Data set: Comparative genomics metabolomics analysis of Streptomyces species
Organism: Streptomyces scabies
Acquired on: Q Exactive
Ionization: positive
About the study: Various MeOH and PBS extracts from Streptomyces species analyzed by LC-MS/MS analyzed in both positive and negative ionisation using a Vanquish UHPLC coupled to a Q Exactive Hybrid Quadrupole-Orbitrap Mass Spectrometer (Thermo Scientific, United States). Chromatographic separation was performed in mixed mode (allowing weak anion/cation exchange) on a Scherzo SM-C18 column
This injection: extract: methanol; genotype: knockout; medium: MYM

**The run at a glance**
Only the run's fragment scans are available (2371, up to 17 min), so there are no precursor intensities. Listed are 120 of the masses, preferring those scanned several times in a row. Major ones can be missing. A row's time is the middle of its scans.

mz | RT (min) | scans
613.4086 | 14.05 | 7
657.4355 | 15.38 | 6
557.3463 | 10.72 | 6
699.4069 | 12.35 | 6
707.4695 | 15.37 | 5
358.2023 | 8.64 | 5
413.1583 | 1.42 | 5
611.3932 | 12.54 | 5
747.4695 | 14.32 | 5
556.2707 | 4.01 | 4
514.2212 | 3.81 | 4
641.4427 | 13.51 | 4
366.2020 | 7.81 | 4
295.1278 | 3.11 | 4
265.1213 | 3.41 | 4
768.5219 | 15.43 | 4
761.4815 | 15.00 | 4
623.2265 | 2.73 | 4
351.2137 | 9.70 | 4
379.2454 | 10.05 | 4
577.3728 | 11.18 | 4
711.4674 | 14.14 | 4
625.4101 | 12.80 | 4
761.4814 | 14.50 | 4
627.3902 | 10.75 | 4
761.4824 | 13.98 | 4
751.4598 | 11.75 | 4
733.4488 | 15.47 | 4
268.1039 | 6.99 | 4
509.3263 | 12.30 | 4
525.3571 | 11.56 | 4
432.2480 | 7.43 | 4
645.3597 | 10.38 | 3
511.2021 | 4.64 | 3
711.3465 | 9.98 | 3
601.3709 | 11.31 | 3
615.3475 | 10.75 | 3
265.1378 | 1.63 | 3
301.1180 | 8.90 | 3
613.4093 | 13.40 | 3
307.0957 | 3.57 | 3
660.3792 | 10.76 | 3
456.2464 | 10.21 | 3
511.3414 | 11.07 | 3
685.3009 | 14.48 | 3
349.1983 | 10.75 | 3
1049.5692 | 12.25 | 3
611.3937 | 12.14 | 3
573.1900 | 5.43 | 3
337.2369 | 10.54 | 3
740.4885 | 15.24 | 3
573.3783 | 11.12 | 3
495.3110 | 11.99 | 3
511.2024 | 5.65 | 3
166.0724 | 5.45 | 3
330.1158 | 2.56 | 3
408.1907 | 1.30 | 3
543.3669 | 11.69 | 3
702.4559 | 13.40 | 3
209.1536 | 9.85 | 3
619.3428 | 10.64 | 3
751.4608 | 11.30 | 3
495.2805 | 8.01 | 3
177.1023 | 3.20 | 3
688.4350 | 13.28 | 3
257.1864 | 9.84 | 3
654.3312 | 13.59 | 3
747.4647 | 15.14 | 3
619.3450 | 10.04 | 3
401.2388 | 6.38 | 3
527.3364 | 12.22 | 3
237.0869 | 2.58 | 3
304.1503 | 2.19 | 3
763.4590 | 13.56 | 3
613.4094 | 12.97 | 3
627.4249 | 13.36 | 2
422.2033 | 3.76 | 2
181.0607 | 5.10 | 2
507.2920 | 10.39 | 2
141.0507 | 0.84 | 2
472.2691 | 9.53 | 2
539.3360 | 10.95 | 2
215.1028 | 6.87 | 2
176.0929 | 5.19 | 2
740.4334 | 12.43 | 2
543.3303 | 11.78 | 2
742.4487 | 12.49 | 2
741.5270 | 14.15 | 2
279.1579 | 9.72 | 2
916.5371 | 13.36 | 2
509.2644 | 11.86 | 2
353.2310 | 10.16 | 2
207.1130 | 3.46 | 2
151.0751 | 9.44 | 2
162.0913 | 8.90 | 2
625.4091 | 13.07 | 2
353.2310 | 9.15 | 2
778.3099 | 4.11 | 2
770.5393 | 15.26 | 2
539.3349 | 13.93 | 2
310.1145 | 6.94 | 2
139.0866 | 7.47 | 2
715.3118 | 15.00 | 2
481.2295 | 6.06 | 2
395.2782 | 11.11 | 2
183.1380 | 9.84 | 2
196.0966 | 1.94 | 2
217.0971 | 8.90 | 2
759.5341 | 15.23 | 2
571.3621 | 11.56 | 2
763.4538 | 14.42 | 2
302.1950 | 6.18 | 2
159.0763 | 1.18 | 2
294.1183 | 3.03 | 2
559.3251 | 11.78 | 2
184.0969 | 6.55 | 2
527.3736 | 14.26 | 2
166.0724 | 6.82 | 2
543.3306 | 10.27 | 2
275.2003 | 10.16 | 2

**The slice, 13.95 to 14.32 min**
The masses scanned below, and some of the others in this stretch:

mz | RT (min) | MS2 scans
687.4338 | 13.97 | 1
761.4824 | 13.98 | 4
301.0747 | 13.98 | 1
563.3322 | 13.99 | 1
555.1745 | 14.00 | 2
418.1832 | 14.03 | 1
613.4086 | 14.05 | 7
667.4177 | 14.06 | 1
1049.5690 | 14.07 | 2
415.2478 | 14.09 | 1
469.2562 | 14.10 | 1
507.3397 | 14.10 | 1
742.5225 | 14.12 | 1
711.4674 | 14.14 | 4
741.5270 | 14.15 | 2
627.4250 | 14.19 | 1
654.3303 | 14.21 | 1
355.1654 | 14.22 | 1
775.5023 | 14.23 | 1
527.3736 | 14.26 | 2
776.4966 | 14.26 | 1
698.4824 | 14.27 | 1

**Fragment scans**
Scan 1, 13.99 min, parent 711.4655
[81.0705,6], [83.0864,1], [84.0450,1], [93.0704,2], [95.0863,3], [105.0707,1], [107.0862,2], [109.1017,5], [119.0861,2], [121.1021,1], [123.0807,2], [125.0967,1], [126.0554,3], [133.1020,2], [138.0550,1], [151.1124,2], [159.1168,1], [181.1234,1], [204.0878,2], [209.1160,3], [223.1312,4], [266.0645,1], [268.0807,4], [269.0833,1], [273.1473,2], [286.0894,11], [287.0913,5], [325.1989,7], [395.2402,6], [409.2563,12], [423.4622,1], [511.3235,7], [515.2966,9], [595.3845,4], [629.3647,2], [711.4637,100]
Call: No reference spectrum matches. No confident formula. Small ions: 159.1168 C12H15+, 151.1124 C10H15O+, 138.0550 C7H8NO2+, 133.1020 C10H13+, 126.0554 C6H8NO2+, 125.0967 C8H13O+, 123.0807 C8H11O+, 119.0861 C9H11+, 109.1017 C8H13+, 107.0862 C8H11+, 105.0707 C8H9+, 95.0863 C7H11+, 93.0704 C7H9+, 84.0450 C4H6NO+, 81.0705 C6H9+.

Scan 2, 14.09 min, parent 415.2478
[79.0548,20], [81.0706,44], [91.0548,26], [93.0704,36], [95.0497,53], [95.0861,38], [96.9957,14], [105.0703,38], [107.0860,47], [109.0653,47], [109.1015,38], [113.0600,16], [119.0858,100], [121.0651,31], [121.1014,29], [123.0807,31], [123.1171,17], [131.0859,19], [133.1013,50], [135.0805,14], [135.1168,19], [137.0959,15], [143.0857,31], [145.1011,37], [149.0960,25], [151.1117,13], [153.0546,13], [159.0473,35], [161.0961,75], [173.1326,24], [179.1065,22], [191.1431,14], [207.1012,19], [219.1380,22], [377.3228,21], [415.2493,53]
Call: Composition C25H35O5+; not identified further. Estimated probability 0.98.
Assigned peaks:
  79.0548 C6H7+
  81.0706 C6H9+
  91.0548 C7H7+
  93.0704 C7H9+
  95.0497 C6H7O+
  95.0861 C7H11+
  105.0703 C8H9+
  107.0860 C8H11+
  109.0653 C7H9O+
  109.1015 C8H13+
  113.0600 C6H9O2+
  119.0858 C9H11+
  121.0651 C8H9O+
  121.1014 C9H13+
  123.0807 C8H11O+
  123.1171 C9H15+
  131.0859 C10H11+
  133.1013 C10H13+
  135.0805 C9H11O+
  135.1168 C10H15+
  137.0959 C9H13O+
  143.0857 C11H11+
  145.1011 C11H13+
  149.0960 C10H13O+
  151.1117 C10H15O+
  153.0546 C8H9O3+
  161.0961 C11H13O+
  173.1326 C13H17+
  179.1065 C11H15O2+
  191.1431 C13H19O+
  207.1012 C12H15O3+
  219.1380 C14H19O2+
  415.2493 precursor

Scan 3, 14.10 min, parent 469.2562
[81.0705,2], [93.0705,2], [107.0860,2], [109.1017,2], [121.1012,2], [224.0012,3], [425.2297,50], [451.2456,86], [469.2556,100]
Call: Best ion formula, uncertain: C26H38NaO6+. Another ion of the same compound would help confirm this. Estimated probability 0.71.
Assigned peaks:
  425.2297 C24H34NaO5+ (loss of C2H4O)
  451.2456 C26H36NaO5+ (loss of H2O)
  469.2556 precursor

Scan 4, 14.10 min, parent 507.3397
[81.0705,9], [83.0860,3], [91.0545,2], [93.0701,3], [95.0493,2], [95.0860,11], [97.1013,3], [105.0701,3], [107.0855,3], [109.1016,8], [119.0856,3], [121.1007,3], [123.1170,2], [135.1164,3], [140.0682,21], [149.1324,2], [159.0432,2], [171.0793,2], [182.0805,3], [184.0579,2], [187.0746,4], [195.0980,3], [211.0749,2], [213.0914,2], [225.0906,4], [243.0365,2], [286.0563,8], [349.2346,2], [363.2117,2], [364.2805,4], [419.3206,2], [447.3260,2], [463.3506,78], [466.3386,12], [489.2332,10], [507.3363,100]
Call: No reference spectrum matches. No confident formula. Precursor loses CO2 to 463.3506. Small ions: 109.1016 C8H13+, 95.0860 C7H11+, 81.0705 C6H9+.

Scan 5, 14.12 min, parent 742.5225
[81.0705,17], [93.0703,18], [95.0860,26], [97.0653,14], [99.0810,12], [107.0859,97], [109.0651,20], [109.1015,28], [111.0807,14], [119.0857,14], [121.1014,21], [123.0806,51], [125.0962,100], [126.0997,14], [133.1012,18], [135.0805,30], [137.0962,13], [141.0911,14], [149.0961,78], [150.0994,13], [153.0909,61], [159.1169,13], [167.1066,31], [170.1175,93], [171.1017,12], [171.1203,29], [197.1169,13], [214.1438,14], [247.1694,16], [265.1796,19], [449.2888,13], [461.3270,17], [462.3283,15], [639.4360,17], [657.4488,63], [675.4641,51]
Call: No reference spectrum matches. No confident formula. Small ions: 171.1017 C9H15O3+, 170.1175 C9H16NO2+, 159.1169 C12H15+, 149.0961 C10H13O+, 141.0911 C8H13O2+, 137.0962 C9H13O+, 135.0805 C9H11O+, 133.1012 C10H13+, 125.0962 C8H13O+, 123.0806 C8H11O+, 121.1014 C9H13+, 119.0857 C9H11+, 111.0807 C7H11O+, 109.1015 C8H13+, 109.0651 C7H9O+, 107.0859 C8H11+, 99.0810 C6H11O+, 97.0653 C6H9O+, 95.0860 C7H11+, 93.0703 C7H9+, 81.0705 C6H9+.

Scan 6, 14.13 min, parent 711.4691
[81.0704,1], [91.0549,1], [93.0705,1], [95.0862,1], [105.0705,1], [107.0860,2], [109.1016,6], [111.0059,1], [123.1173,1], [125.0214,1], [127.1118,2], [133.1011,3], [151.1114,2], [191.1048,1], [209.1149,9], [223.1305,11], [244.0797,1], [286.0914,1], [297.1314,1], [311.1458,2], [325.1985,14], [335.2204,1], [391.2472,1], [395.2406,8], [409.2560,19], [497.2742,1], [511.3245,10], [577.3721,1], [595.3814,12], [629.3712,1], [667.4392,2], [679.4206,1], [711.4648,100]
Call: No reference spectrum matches. No confident formula. Small ions: 133.1011 C10H13+, 127.1118 C8H15O+, 109.1016 C8H13+, 107.0860 C8H11+, 81.0704 C6H9+.

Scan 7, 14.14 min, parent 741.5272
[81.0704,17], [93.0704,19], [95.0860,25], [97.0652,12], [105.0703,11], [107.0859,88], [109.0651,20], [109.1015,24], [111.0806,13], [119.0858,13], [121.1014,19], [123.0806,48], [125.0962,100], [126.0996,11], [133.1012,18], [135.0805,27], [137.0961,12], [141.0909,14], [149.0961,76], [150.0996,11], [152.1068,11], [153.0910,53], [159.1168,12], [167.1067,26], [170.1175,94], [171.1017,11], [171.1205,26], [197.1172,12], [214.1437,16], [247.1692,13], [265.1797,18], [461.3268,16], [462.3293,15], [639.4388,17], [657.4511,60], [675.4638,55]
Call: Best ion formula, uncertain: C40H73N2O10+. Estimated probability 0.63.
Assigned peaks:
  81.0704 C6H9+
  93.0704 C7H9+
  95.0860 C7H11+
  97.0652 C6H9O+
  105.0703 C8H9+
  107.0859 C8H11+
  109.0651 C7H9O+
  109.1015 C8H13+
  111.0806 C7H11O+
  119.0858 C9H11+
  121.1014 C9H13+
  123.0806 C8H11O+
  125.0962 C8H13O+
  133.1012 C10H13+
  135.0805 C9H11O+
  137.0961 C9H13O+
  141.0909 C8H13O2+
  149.0961 C10H13O+
  152.1068 C9H14NO+
  153.0910 C9H13O2+
  159.1168 C12H15+
  167.1067 C10H15O2+
  170.1175 C9H16NO2+
  171.1017 C9H15O3+
  197.1172 C11H17O3+
  214.1437 C11H20NO3+
  247.1692 C16H23O2+
  265.1797 C16H25O3+
  461.3268 C28H45O5+
  639.4388 C38H59N2O6+

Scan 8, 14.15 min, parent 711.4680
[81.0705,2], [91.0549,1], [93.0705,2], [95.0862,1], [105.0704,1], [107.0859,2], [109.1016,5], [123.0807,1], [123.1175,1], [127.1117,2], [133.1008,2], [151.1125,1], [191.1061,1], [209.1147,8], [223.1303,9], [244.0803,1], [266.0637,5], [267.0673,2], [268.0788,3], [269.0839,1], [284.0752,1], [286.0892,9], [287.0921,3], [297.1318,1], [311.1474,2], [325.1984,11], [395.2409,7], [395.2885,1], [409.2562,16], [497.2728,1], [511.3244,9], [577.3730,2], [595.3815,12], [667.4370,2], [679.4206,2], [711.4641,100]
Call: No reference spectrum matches. No confident formula. Small ions: 151.1125 C10H15O+, 127.1117 C8H15O+, 123.1175 C9H15+, 109.1016 C8H13+, 107.0859 C8H11+, 105.0704 C8H9+, 95.0862 C7H11+, 93.0705 C7H9+, 81.0705 C6H9+.

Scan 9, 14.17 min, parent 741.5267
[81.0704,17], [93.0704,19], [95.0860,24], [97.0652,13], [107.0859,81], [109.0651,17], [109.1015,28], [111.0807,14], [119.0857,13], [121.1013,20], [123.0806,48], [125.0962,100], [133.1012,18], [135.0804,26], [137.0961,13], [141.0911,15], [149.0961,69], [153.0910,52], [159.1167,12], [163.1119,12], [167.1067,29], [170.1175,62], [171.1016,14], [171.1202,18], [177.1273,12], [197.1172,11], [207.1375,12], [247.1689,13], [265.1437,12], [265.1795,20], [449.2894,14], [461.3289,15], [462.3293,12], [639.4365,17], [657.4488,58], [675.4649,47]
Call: Best ion formula, uncertain: C40H73N2O10+. Estimated probability 0.63.
Assigned peaks:
  81.0704 C6H9+
  93.0704 C7H9+
  95.0860 C7H11+
  97.0652 C6H9O+
  107.0859 C8H11+
  109.0651 C7H9O+
  109.1015 C8H13+
  111.0807 C7H11O+
  119.0857 C9H11+
  121.1013 C9H13+
  123.0806 C8H11O+
  125.0962 C8H13O+
  133.1012 C10H13+
  135.0804 C9H11O+
  137.0961 C9H13O+
  141.0911 C8H13O2+
  149.0961 C10H13O+
  153.0910 C9H13O2+
  159.1167 C12H15+
  163.1119 C11H15O+
  167.1067 C10H15O2+
  170.1175 C9H16NO2+
  171.1016 C9H15O3+
  177.1273 C12H17O+
  197.1172 C11H17O3+
  207.1375 C13H19O2+
  247.1689 C16H23O2+
  265.1437 C15H21O4+
  265.1795 C16H25O3+
  449.2894 C26H41O6+
  639.4365 C38H59N2O6+
  657.4488 C38H61N2O7+

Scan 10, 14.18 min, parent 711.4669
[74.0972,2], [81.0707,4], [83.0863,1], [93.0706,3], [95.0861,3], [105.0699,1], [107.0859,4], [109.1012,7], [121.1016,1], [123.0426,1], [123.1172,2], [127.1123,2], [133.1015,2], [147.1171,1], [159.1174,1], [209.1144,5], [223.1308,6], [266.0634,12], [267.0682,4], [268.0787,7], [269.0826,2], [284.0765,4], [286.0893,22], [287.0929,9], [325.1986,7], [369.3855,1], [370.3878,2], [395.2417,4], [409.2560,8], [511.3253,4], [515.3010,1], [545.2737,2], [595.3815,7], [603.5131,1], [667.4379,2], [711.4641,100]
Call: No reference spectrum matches. No confident formula. Small ions: 159.1174 C12H15+, 147.1171 C11H15+, 133.1015 C10H13+, 127.1123 C8H15O+, 123.1172 C9H15+, 121.1016 C9H13+, 109.1012 C8H13+, 107.0859 C8H11+, 105.0699 C8H9+, 95.0861 C7H11+, 93.0706 C7H9+.

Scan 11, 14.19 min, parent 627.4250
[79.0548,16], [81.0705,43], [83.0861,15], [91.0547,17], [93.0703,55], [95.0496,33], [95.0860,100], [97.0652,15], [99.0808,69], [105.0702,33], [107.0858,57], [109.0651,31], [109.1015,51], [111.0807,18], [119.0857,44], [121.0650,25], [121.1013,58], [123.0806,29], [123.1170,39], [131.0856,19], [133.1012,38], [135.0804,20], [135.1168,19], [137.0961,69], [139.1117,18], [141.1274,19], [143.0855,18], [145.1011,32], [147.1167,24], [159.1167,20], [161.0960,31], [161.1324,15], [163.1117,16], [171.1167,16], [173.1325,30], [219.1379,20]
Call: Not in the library, but it fragments like carbenoxolone (CC1(C(=O)O)CCC2(C)CCC3(C)C(=CC(=O)C4C5(C)CCC(OC(=O)CCC(=O)O)C(C)(C)C5CCC43C)C2C1) offset by +56.0626 = +C4H8. So [M+H]+ of C38H58O7. Treat the relationship as a lead only.
Assigned peaks:
  79.0548 C6H7+
  81.0705 C6H9+
  83.0861 C6H11+
  91.0547 C7H7+
  93.0703 C7H9+
  95.0496 C6H7O+
  95.0860 C7H11+
  105.0702 C8H9+
  107.0858 C8H11+
  109.0651 C7H9O+
  109.1015 C8H13+
  111.0807 C7H11O+
  119.0857 C9H11+
  121.0650 C8H9O+
  121.1013 C9H13+
  123.0806 C8H11O+
  123.1170 C9H15+
  131.0856 C10H11+
  133.1012 C10H13+
  135.0804 C9H11O+
  135.1168 C10H15+
  139.1117 C9H15O+
  143.0855 C11H11+
  145.1011 C11H13+
  147.1167 C11H15+
  159.1167 C12H15+
  161.0960 C11H13O+
  161.1324 C12H17+
  163.1117 C11H15O+
  171.1167 C13H15+
  173.1325 C13H17+

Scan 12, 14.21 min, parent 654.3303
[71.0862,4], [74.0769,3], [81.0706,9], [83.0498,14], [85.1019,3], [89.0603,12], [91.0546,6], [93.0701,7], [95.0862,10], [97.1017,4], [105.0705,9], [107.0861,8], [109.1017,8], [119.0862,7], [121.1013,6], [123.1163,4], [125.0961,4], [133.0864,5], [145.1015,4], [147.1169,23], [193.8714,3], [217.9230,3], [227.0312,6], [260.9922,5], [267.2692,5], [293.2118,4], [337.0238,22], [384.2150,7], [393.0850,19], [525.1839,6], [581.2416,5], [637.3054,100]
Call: Tentatively CC(C)(C)c1ccc(OP2(=O)OCC3(CO2)COP(=O)(Oc2ccc(C(C)(C)C)cc2C(C)(C)C)OC3)c(C(C)(C)C)c1 (C33H50O8P2, [M+NH4]+). A better scan would help confirm this. Estimated probability 0.56.
Ranked candidates for C33H50O8P2 [M+NH4]+:
  CC(C)(C)c1ccc(OP2(=O)OCC3(CO2)COP(=O)(Oc2ccc(C(C)(C)C)cc2C(C)(C)C)OC3)c(C(C)(C)C)c1: 0.56
  other: 0.44
Assigned peaks:
  81.0706 C6H9+
  83.0498 C5H7O+
  91.0546 C7H7+
  93.0701 C7H9+
  95.0862 C7H11+
  97.1017 C7H13+
  105.0705 C8H9+
  107.0861 C8H11+
  109.1017 C8H13+
  119.0862 C9H11+
  121.1013 C9H13+
  123.1163 C9H15+
  147.1169 C11H15+
  260.9922 C5H11O8P2+
  267.2692 C18H35O+
  337.0238 C11H15O8P2+
  581.2416 C29H43O8P2+ (loss of C4H11N)
  637.3054 C33H51O8P2+ (loss of NH3)

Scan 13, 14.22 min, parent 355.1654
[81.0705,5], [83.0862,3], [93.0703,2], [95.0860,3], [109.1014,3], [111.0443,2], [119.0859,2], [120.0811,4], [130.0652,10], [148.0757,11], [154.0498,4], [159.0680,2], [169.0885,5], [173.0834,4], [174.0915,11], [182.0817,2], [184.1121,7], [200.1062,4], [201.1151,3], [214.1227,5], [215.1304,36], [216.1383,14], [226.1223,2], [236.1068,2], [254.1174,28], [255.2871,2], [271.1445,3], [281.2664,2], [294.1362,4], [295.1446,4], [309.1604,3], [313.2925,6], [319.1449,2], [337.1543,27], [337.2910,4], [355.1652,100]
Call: Tentatively Asperorydine H, CNc1cccc2c1C(=O)C1C3C(O)=C(C(C)=O)C(=O)N3C(C)(C)C1C2 (C20H22N2O4, [M+H]+). Estimated probability 0.64.
Ranked candidates for C20H22N2O4 [M+H]+:
  Asperorydine H, CNc1cccc2c1C(=O)C1C3C(O)=C(C(C)=O)C(=O)N3C(C)(C)C1C2: 0.64
  other: 0.36
Assigned peaks:
  81.0705 C6H9+
  83.0862 C6H11+
  93.0703 C7H9+
  95.0860 C7H11+
  109.1014 C8H13+
  111.0443 C6H7O2+
  119.0859 C9H11+
  120.0811 C8H10N+
  130.0652 C9H8N+
  148.0757 C9H10NO+
  154.0498 C7H8NO3+
  169.0885 C12H11N+•
  174.0915 C11H12NO+
  182.0817 C9H12NO3+
  184.1121 C13H14N+
  214.1227 C14H16NO+
  215.1304 C14H17NO+•
  216.1383 C14H18NO+
  226.1223 C15H16NO+
  236.1068 C16H14NO+
  254.1174 C16H16NO2+
  271.1445 C16H19N2O2+ (loss of C4H4O2)
  294.1362 C18H18N2O2+•
  295.1446 C18H19N2O2+ (loss of C2H4O2)
  309.1604 C19H21N2O2+ (loss of CH2O2)
  319.1449 C20H19N2O2+ (loss of 2 H2O)
  337.1543 C20H21N2O3+ (loss of H2O)
  355.1652 precursor

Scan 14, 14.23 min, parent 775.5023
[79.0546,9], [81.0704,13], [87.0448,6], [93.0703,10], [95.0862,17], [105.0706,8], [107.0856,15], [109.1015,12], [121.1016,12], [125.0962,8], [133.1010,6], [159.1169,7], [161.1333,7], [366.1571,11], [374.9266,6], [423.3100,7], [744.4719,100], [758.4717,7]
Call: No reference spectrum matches. No confident formula. Small ions: 161.1333 C12H17+, 159.1169 C12H15+, 133.1010 C10H13+, 125.0962 C8H13O+, 121.1016 C9H13+, 109.1015 C8H13+, 107.0856 C8H11+, 105.0706 C8H9+, 95.0862 C7H11+, 93.0703 C7H9+, 81.0704 C6H9+, 79.0546 C6H7+.

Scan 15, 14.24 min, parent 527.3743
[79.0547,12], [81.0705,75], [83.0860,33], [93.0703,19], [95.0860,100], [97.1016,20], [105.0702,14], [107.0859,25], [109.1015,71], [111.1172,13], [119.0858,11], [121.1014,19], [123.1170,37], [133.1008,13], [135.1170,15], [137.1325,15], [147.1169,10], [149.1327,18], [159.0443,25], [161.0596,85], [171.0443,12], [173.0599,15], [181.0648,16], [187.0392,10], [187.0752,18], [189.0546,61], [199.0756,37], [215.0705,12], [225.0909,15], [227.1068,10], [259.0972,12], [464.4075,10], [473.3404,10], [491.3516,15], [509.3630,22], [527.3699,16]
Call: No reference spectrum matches. Formula candidates: C33H51O5+, score 0.82. If C33H51O5+: fragments: 509.3630 C33H49O4+, 491.3516 C33H47O3+, 259.0972 C15H15O4+, 227.1068 C15H15O2+, 225.0909 C15H13O2+, 215.0705 C13H11O3+, 199.0756 C13H11O2+, 189.0546 C11H9O3+, 187.0752 C12H11O2+, 187.0392 C11H7O3+, 181.0648 C13H9O+, 173.0599 C11H9O2+, 171.0443 C11H7O2+, 161.0596 C10H9O2+, 159.0443 C10H7O2+, 149.1327 C11H17+, 147.1169 C11H15+, 137.1325 C10H17+, 135.1170 C10H15+, 133.1008 C10H13+, 123.1170 C9H15+, 121.1014 C9H13+, 119.0858 C9H11+, 111.1172 C8H15+, 109.1015 C8H13+, 107.0859 C8H11+, 105.0702 C8H9+, 97.1016 C7H13+, 95.0860 C7H11+, 93.0703 C7H9+, 83.0860 C6H11+, 81.0705 C6H9+, 79.0547 C6H7+.

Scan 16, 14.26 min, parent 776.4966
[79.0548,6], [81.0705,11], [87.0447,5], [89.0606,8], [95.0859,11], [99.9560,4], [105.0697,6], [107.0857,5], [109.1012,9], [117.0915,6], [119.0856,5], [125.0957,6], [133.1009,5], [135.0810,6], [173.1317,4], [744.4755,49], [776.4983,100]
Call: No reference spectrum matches. No confident formula. Small ions: 135.0810 C9H11O+, 133.1009 C10H13+, 119.0856 C9H11+, 117.0915 C6H13O2+, 109.1012 C8H13+, 107.0857 C8H11+, 105.0697 C8H9+, 95.0859 C7H11+, 87.0447 C4H7O2+, 81.0705 C6H9+, 79.0548 C6H7+.

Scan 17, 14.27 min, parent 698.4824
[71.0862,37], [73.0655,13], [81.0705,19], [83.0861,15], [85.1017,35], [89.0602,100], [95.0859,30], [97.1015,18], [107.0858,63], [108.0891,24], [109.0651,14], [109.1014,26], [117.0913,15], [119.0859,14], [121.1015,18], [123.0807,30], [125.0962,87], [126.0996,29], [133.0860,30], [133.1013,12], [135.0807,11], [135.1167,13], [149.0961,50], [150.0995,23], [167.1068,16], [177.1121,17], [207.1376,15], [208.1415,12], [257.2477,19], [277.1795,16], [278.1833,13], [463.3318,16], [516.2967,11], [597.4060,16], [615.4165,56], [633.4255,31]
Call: Best ion formula, uncertain: C38H68NO10+. Estimated probability 0.77.
Assigned peaks:
  71.0862 C5H11+
  73.0655 C4H9O+
  81.0705 C6H9+
  83.0861 C6H11+
  85.1017 C6H13+
  95.0859 C7H11+
  97.1015 C7H13+
  107.0858 C8H11+
  109.0651 C7H9O+
  109.1014 C8H13+
  117.0913 C6H13O2+
  119.0859 C9H11+
  121.1015 C9H13+
  123.0807 C8H11O+
  125.0962 C8H13O+
  133.1013 C10H13+
  135.0807 C9H11O+
  135.1167 C10H15+
  149.0961 C10H13O+
  167.1068 C10H15O2+
  207.1376 C13H19O2+
  257.2477 C16H33O2+
  277.1795 C17H25O3+
  633.4255 C36H59NO8+•

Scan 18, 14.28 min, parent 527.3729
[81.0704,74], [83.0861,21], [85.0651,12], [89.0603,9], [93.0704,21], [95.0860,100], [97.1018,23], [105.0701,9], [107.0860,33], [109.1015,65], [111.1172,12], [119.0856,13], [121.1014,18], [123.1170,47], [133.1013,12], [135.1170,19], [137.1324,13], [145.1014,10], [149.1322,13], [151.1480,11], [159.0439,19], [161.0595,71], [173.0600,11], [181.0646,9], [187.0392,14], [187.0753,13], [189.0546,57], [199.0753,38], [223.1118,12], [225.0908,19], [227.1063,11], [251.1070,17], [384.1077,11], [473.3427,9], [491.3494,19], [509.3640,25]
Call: Precursor ion composition C33H51O5+; no structure assigned.
Assigned peaks:
  81.0704 C6H9+
  83.0861 C6H11+
  85.0651 C5H9O+
  93.0704 C7H9+
  95.0860 C7H11+
  97.1018 C7H13+
  105.0701 C8H9+
  107.0860 C8H11+
  109.1015 C8H13+
  111.1172 C8H15+
  119.0856 C9H11+
  121.1014 C9H13+
  123.1170 C9H15+
  133.1013 C10H13+
  135.1170 C10H15+
  137.1324 C10H17+
  145.1014 C11H13+
  149.1322 C11H17+
  151.1480 C11H19+
  159.0439 C10H7O2+
  161.0595 C10H9O2+
  173.0600 C11H9O2+
  181.0646 C13H9O+
  187.0392 C11H7O3+
  187.0753 C12H11O2+
  189.0546 C11H9O3+
  199.0753 C13H11O2+
  223.1118 C16H15O+
  225.0908 C15H13O2+
  227.1063 C15H15O2+
  251.1070 C17H15O2+
  473.3427 C33H45O2+ (loss of 3 H2O)
  509.3640 C33H49O4+ (loss of H2O)

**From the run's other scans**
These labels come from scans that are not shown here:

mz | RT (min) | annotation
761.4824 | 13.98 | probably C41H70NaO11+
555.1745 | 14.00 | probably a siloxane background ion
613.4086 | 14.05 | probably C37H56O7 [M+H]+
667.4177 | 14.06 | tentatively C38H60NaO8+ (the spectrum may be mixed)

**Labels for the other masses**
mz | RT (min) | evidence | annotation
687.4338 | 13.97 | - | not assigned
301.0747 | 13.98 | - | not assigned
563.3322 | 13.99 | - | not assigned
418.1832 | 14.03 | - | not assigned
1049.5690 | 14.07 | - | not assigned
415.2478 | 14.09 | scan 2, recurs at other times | C25H35O5+ (perhaps background, or a peak's tail)
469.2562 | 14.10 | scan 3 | tentatively C26H38NaO6+
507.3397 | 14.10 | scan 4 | not assigned
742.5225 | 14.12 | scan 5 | not assigned
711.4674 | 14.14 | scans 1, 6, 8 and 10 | not assigned
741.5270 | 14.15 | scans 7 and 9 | tentatively C40H73N2O10+
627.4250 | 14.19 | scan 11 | probably C38H58O7 [M+H]+
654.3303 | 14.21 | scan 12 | tentatively CC(C)(C)c1ccc(OP2(=O)OCC3(CO2)COP(=O)(Oc2ccc(C(C)(C)C)cc2C(C)(C)C)OC3)c(C(C)(C)C)c1, C33H50O8P2 [M+NH4]+, usually a lab contaminant
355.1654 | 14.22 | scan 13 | tentatively Asperorydine H, C20H22N2O4 [M+H]+
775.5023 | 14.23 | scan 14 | not assigned
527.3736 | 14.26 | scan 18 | C33H51O5+
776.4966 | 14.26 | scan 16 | not assigned
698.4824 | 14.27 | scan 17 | tentatively C38H68NO10+